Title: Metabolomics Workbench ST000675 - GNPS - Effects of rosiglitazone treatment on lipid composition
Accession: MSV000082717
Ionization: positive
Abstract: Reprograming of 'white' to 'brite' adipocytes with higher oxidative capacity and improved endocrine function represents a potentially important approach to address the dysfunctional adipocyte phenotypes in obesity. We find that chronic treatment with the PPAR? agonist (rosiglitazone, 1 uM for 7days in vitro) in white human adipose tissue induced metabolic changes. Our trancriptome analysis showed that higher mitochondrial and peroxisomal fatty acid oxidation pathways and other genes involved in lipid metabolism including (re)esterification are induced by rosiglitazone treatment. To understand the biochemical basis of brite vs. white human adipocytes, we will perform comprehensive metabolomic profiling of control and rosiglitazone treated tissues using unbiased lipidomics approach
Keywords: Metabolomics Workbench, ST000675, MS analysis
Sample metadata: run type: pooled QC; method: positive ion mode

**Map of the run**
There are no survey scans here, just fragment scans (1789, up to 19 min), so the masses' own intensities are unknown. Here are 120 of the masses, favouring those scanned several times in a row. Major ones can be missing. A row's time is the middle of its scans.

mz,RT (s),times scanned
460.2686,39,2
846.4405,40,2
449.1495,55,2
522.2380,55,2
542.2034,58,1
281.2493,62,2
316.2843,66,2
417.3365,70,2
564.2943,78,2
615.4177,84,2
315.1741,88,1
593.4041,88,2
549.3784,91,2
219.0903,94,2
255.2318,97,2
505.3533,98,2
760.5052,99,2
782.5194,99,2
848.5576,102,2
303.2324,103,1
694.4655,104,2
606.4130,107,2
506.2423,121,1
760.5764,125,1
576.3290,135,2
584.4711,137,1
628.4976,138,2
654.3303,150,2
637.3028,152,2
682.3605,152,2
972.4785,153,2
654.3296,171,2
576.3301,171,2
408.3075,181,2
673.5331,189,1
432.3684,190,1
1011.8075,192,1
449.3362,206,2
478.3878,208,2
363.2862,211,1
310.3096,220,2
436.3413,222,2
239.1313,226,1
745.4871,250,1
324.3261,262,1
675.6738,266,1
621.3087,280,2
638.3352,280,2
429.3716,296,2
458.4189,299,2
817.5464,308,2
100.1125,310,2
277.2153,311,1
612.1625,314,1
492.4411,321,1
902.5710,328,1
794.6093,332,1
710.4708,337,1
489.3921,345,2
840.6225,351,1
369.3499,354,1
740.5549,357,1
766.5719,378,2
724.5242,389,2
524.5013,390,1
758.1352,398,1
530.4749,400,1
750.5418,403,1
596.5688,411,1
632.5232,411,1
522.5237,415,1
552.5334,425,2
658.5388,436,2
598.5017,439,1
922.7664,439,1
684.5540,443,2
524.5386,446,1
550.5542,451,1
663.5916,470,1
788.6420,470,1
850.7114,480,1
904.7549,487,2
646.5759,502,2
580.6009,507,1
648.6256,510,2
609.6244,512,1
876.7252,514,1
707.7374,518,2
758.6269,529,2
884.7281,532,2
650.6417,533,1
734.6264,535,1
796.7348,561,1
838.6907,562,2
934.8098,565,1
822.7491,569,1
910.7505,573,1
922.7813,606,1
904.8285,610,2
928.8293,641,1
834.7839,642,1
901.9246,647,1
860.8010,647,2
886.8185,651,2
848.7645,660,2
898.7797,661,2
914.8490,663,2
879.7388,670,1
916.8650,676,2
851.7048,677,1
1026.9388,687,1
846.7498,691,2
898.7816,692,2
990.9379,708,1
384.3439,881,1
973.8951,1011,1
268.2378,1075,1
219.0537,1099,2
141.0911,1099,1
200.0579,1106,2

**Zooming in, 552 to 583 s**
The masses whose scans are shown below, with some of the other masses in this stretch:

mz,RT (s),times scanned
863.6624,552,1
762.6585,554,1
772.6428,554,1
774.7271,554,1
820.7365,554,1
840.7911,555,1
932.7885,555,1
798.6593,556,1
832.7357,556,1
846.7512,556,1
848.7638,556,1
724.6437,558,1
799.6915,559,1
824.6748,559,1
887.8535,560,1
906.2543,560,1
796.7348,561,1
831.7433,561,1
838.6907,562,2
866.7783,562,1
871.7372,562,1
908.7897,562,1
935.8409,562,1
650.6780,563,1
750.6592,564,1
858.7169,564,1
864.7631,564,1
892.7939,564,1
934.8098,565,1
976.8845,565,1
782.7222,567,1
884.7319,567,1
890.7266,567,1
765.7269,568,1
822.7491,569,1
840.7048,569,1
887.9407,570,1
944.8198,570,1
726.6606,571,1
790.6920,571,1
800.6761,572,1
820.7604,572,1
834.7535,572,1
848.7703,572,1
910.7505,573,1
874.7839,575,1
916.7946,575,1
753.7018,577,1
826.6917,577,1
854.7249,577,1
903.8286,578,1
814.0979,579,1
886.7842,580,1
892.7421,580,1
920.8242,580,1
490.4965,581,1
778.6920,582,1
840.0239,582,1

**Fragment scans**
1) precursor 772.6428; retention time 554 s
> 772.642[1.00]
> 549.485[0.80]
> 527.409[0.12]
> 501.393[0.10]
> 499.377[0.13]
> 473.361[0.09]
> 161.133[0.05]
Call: Best ion formula, uncertain: C48H86NO6+.
Peaks: 161.133: C12H17+; 473.361: C30H49O4+; 499.377: C32H51O4+; 501.393: C32H53O4+; 527.409: C34H55O4+; 549.485: C35H65O4+; 772.642: C48H86NO6+ precursor

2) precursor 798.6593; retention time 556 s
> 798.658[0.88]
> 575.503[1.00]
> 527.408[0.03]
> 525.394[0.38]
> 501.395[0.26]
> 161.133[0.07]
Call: Best ion formula, uncertain: C50H88NO6+.
Peaks: 161.133: C12H17+; 501.395: C32H53O4+; 525.394: C34H53O4+; 575.503: C37H67O4+; 798.658: C50H88NO6+ precursor

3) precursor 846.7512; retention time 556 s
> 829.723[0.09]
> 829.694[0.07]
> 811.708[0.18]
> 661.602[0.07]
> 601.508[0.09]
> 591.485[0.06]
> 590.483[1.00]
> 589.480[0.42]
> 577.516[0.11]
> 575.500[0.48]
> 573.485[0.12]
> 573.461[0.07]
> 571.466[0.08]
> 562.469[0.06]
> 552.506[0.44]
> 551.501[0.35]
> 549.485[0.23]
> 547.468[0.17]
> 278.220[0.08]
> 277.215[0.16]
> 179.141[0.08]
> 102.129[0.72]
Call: The ion is C53H100NO6+.

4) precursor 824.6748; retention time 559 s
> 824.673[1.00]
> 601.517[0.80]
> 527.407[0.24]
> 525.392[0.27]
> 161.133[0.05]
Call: Best ion formula, uncertain: C52H90NO6+.
Peaks: 161.133: C12H17+; 525.392: C34H53O4+; 527.407: C34H55O4+; 601.517: C39H69O4+; 824.673: C52H90NO6+ precursor

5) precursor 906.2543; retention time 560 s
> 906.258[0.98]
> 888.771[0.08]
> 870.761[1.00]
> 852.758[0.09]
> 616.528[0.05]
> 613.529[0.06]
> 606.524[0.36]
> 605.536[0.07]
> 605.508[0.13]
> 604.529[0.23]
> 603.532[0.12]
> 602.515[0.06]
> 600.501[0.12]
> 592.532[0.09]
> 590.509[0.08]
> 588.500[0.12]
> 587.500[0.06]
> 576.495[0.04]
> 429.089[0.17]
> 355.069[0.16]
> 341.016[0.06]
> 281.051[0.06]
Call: Likely siloxane background ion. A better scan would help confirm this. (p = 0.90)

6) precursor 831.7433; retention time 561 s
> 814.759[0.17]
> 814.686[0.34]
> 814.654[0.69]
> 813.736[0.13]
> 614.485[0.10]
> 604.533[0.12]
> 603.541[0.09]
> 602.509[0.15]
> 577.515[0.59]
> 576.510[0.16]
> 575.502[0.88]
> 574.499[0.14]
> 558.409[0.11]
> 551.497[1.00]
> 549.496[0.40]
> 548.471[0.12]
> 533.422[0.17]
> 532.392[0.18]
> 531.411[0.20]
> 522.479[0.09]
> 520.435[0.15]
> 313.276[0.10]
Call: Best ion formula, uncertain: C53H99O6+. This ion alone may not settle the call.

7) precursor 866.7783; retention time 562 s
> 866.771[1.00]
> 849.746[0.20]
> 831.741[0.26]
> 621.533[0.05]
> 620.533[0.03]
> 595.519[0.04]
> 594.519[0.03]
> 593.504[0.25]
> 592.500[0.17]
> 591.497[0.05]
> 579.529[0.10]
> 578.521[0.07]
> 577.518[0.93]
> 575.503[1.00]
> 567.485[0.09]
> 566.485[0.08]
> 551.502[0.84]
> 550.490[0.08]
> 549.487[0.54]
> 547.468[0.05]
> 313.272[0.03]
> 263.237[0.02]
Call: Precursor loses H2O + NH3 to 831.741. No formula scored well. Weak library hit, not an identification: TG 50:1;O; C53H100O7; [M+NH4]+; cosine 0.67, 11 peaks.

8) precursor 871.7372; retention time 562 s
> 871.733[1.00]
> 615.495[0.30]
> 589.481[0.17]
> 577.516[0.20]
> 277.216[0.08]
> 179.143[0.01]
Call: Best ion formula, uncertain: C53H100NaO7+.
Peaks: 179.143: C12H19O+; 277.216: C18H29O2+; 615.495: C37H68NaO5+; 871.733: C53H100NaO7+ precursor

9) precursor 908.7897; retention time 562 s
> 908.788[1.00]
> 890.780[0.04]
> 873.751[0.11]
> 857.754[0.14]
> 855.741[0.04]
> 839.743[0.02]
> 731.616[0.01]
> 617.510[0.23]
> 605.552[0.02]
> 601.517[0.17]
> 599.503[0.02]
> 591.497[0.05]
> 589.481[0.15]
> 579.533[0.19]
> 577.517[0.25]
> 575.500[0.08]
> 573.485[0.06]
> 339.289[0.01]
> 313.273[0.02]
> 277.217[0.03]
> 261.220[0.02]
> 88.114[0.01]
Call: Likely formula C55H102O8 ([M+NH4]+, ion C55H106NO8+). (p = 0.80). Class: Glycerolipids.
Peaks: 277.217: C18H29O2+; 313.273: C19H37O3+; 339.289: C21H39O3+; 575.500: C37H67O4+; 577.517: C37H69O4+; 579.533: C37H71O4+; 591.497: C37H67O5+; 605.552: C39H73O4+; 855.741: C55H99O6+; 873.751: C55H101O7+; 890.780: C55H104NO7+; 908.788: C55H106NO8+ precursor

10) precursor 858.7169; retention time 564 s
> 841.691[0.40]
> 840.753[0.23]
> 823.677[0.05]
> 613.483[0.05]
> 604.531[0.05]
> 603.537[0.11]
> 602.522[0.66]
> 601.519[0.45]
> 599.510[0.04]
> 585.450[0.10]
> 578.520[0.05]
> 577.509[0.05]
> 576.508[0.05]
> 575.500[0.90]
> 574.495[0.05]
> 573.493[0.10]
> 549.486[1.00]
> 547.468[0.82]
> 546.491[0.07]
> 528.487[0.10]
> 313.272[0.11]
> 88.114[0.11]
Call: Best ion formula, uncertain: C53H96NO7+. (p = 0.70). Class: Glycerolipids.
Peaks: 313.272: C19H37O3+; 546.491: C35H64NO3+; 549.486: C35H65O4+; 575.500: C37H67O4+; 585.450: C37H61O5+; 601.519: C39H69O4+; 603.537: C39H71O4+; 604.531: C38H70NO4+; 613.483: C39H65O5+; 823.677: C53H91O6+; 841.691: C53H93O7+

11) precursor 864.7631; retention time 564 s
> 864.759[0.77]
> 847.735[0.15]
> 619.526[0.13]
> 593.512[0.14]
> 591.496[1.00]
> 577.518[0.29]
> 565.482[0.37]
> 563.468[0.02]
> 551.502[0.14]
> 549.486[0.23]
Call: Best ion formula, uncertain: C53H102NO7+.
Peaks: 549.486: C35H65O4+; 551.502: C35H67O4+; 565.482: C35H65O5+; 577.518: C37H69O4+; 591.496: C37H67O5+; 593.512: C37H69O5+; 619.526: C39H71O5+; 847.735: C53H99O7+; 864.759: C53H102NO7+ precursor

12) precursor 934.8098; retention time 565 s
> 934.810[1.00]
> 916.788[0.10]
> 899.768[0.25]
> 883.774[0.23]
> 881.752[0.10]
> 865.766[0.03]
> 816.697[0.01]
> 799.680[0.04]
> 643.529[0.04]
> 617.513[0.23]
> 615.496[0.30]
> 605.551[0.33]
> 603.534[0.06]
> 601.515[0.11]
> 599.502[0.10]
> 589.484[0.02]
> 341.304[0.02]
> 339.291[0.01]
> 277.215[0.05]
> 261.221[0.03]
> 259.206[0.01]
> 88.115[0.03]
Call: Best ion formula, uncertain: C57H108NO8+.

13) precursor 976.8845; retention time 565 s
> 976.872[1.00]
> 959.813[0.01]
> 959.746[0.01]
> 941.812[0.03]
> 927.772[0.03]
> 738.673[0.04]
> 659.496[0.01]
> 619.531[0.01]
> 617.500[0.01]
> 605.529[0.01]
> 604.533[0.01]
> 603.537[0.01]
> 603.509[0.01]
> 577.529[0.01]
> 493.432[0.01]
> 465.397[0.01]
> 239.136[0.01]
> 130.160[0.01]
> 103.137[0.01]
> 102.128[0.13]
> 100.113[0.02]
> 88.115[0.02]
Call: By mass alone: 130.160 C8H20N+, 102.128 C6H16N+. No formula scored well. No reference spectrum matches.

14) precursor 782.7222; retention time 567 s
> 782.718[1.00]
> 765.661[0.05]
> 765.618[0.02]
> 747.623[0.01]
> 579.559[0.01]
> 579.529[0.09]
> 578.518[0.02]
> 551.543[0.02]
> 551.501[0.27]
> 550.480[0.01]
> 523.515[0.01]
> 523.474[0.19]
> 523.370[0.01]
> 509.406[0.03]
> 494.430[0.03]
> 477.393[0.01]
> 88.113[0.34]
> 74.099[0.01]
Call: The ion is C48H96NO6+. A better scan would help confirm this.

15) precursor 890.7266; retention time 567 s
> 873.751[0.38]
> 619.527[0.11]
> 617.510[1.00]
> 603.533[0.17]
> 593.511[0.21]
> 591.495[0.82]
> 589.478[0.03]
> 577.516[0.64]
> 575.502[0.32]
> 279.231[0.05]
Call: The ion is C57H96NO6+. (p = 0.99). Class: Glycerolipids.
Peaks: 279.231: C18H31O2+; 575.502: C37H67O4+; 577.516: C37H69O4+; 591.495: C37H67O5+; 593.511: C37H69O5+; 603.533: C39H71O4+; 619.527: C39H71O5+

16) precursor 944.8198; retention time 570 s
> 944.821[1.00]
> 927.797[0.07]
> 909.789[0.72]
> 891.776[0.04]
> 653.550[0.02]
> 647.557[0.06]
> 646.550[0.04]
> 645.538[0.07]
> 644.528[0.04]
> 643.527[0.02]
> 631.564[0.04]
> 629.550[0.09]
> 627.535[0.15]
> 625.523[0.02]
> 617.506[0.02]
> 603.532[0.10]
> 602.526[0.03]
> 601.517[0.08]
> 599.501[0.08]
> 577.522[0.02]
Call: Best ion formula, uncertain: C59H110NO7+.
Peaks: 599.501: C39H67O4+; 601.517: C39H69O4+; 603.532: C39H71O4+; 627.535: C41H71O4+; 629.550: C41H73O4+; 631.564: C41H75O4+; 644.528: C40H70NO5+; 647.557: C41H75O5+; 891.776: C59H103O5+; 909.789: C59H105O6+; 927.797: C59H107O7+; 944.821: C59H110NO7+ precursor

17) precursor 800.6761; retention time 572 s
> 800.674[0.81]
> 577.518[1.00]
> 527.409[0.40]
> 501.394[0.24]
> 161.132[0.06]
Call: Best ion formula, uncertain: C50H90NO6+.
Peaks: 161.132: C12H17+; 501.394: C32H53O4+; 527.409: C34H55O4+; 577.518: C37H69O4+; 800.674: C50H90NO6+ precursor

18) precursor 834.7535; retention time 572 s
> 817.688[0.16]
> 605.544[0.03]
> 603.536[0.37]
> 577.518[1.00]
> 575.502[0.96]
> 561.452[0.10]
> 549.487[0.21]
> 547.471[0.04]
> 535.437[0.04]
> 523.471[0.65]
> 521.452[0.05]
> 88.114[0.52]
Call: Best ion formula, uncertain: C52H100NO6+. (p = 0.63).
Peaks: 523.471: C33H63O4+; 547.471: C35H63O4+; 549.487: C35H65O4+; 575.502: C37H67O4+; 577.518: C37H69O4+; 603.536: C39H71O4+

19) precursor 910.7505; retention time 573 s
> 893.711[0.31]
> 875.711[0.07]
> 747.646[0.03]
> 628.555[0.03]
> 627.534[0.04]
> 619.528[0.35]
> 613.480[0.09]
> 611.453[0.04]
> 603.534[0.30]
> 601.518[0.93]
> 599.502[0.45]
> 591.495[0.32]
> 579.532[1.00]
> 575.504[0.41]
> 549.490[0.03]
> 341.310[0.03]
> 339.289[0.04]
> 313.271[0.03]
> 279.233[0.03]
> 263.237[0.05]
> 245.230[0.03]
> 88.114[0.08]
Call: Best ion formula, uncertain: C57H100NO7+.
Peaks: 263.237: C18H31O+; 339.289: C21H39O3+; 575.504: C37H67O4+; 579.532: C37H71O4+; 591.495: C37H67O5+; 599.502: C39H67O4+; 601.518: C39H69O4+; 603.534: C39H71O4+; 613.480: C39H65O5+; 619.528: C39H71O5+; 627.534: C41H71O4+; 875.711: C57H95O6+

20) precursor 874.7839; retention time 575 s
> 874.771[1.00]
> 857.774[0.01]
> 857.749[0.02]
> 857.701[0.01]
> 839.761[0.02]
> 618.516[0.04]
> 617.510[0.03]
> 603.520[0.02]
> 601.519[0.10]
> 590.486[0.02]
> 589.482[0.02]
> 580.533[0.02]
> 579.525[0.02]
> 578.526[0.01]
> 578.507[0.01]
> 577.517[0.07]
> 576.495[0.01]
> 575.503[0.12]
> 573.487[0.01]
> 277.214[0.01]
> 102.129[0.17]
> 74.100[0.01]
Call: The ion is C55H104NO6+. (p = 0.92). Class: Glycerolipids.
Peaks: 277.214: C18H29O2+; 573.487: C37H65O4+; 575.503: C37H67O4+; 576.495: C36H66NO4+; 577.517: C37H69O4+; 580.533: C36H70NO4+; 589.482: C37H65O5+; 601.519: C39H69O4+

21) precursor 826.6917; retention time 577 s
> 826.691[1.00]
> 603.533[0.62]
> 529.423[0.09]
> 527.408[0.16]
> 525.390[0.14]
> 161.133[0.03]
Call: Best ion formula, uncertain: C52H92NO6+.
Peaks: 161.133: C12H17+; 527.408: C34H55O4+; 529.423: C34H57O4+; 603.533: C39H71O4+; 826.691: C52H92NO6+ precursor

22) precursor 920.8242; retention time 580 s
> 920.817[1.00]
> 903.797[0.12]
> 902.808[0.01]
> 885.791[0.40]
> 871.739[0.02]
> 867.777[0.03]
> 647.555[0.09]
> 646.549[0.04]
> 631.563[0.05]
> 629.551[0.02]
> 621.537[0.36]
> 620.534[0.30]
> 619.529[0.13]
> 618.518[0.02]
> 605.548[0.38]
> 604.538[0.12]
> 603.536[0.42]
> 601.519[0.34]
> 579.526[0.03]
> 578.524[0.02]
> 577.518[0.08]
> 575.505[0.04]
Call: Precursor loses H2O + NH3 to 885.791. No formula scored well. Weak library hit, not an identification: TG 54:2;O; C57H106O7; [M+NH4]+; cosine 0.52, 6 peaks. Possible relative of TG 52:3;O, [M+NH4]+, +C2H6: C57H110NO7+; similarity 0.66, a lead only.

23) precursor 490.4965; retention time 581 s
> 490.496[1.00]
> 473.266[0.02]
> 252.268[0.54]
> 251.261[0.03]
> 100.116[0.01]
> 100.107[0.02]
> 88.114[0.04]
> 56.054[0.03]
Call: Best ion formula, uncertain: C33H64NO+. (p = 0.59).
Peaks: 252.268: C17H34N+; 490.496: C33H64NO+ precursor

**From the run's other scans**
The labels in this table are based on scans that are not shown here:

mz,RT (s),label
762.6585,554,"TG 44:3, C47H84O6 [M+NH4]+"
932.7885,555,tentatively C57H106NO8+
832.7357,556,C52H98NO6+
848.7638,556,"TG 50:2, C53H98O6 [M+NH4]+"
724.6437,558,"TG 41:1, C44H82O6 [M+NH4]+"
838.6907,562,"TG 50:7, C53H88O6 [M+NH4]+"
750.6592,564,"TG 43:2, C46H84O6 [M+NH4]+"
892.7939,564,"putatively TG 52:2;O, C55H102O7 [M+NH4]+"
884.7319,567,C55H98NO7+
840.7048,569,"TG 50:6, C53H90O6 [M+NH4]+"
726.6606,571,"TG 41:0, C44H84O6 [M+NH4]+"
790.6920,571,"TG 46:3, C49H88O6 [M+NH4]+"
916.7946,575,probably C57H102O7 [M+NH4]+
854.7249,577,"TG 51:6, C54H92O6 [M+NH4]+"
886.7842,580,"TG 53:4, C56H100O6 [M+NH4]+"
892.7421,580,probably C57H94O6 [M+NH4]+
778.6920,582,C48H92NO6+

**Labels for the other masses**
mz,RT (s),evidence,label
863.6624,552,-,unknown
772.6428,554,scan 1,tentatively C48H86NO6+
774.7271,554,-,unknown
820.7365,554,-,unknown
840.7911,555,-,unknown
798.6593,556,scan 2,tentatively C50H88NO6+
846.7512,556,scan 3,probably C53H100NO6+
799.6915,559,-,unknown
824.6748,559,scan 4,tentatively C52H90NO6+
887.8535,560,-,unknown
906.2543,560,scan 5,probably a siloxane background ion
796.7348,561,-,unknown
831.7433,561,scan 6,tentatively C53H99O6+
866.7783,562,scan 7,unknown
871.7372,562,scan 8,tentatively C53H100NaO7+
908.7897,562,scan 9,probably C55H102O8 [M+NH4]+
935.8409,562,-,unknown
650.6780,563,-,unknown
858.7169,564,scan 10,tentatively C53H96NO7+
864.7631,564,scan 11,tentatively C53H102NO7+
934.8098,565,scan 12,tentatively C57H108NO8+
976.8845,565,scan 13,unknown
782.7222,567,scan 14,probably C48H96NO6+
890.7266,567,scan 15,C57H96NO6+
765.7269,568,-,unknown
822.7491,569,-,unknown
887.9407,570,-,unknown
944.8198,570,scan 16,tentatively C59H110NO7+
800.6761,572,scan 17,tentatively C50H90NO6+
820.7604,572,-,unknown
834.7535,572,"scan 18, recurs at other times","tentatively C52H100NO6+ (perhaps background, or a peak's tail)"
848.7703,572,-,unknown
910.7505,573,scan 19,tentatively C57H100NO7+
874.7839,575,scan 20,C55H104NO6+
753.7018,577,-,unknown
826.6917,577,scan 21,tentatively C52H92NO6+
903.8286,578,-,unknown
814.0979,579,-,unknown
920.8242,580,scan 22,unknown
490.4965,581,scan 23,tentatively C33H64NO+
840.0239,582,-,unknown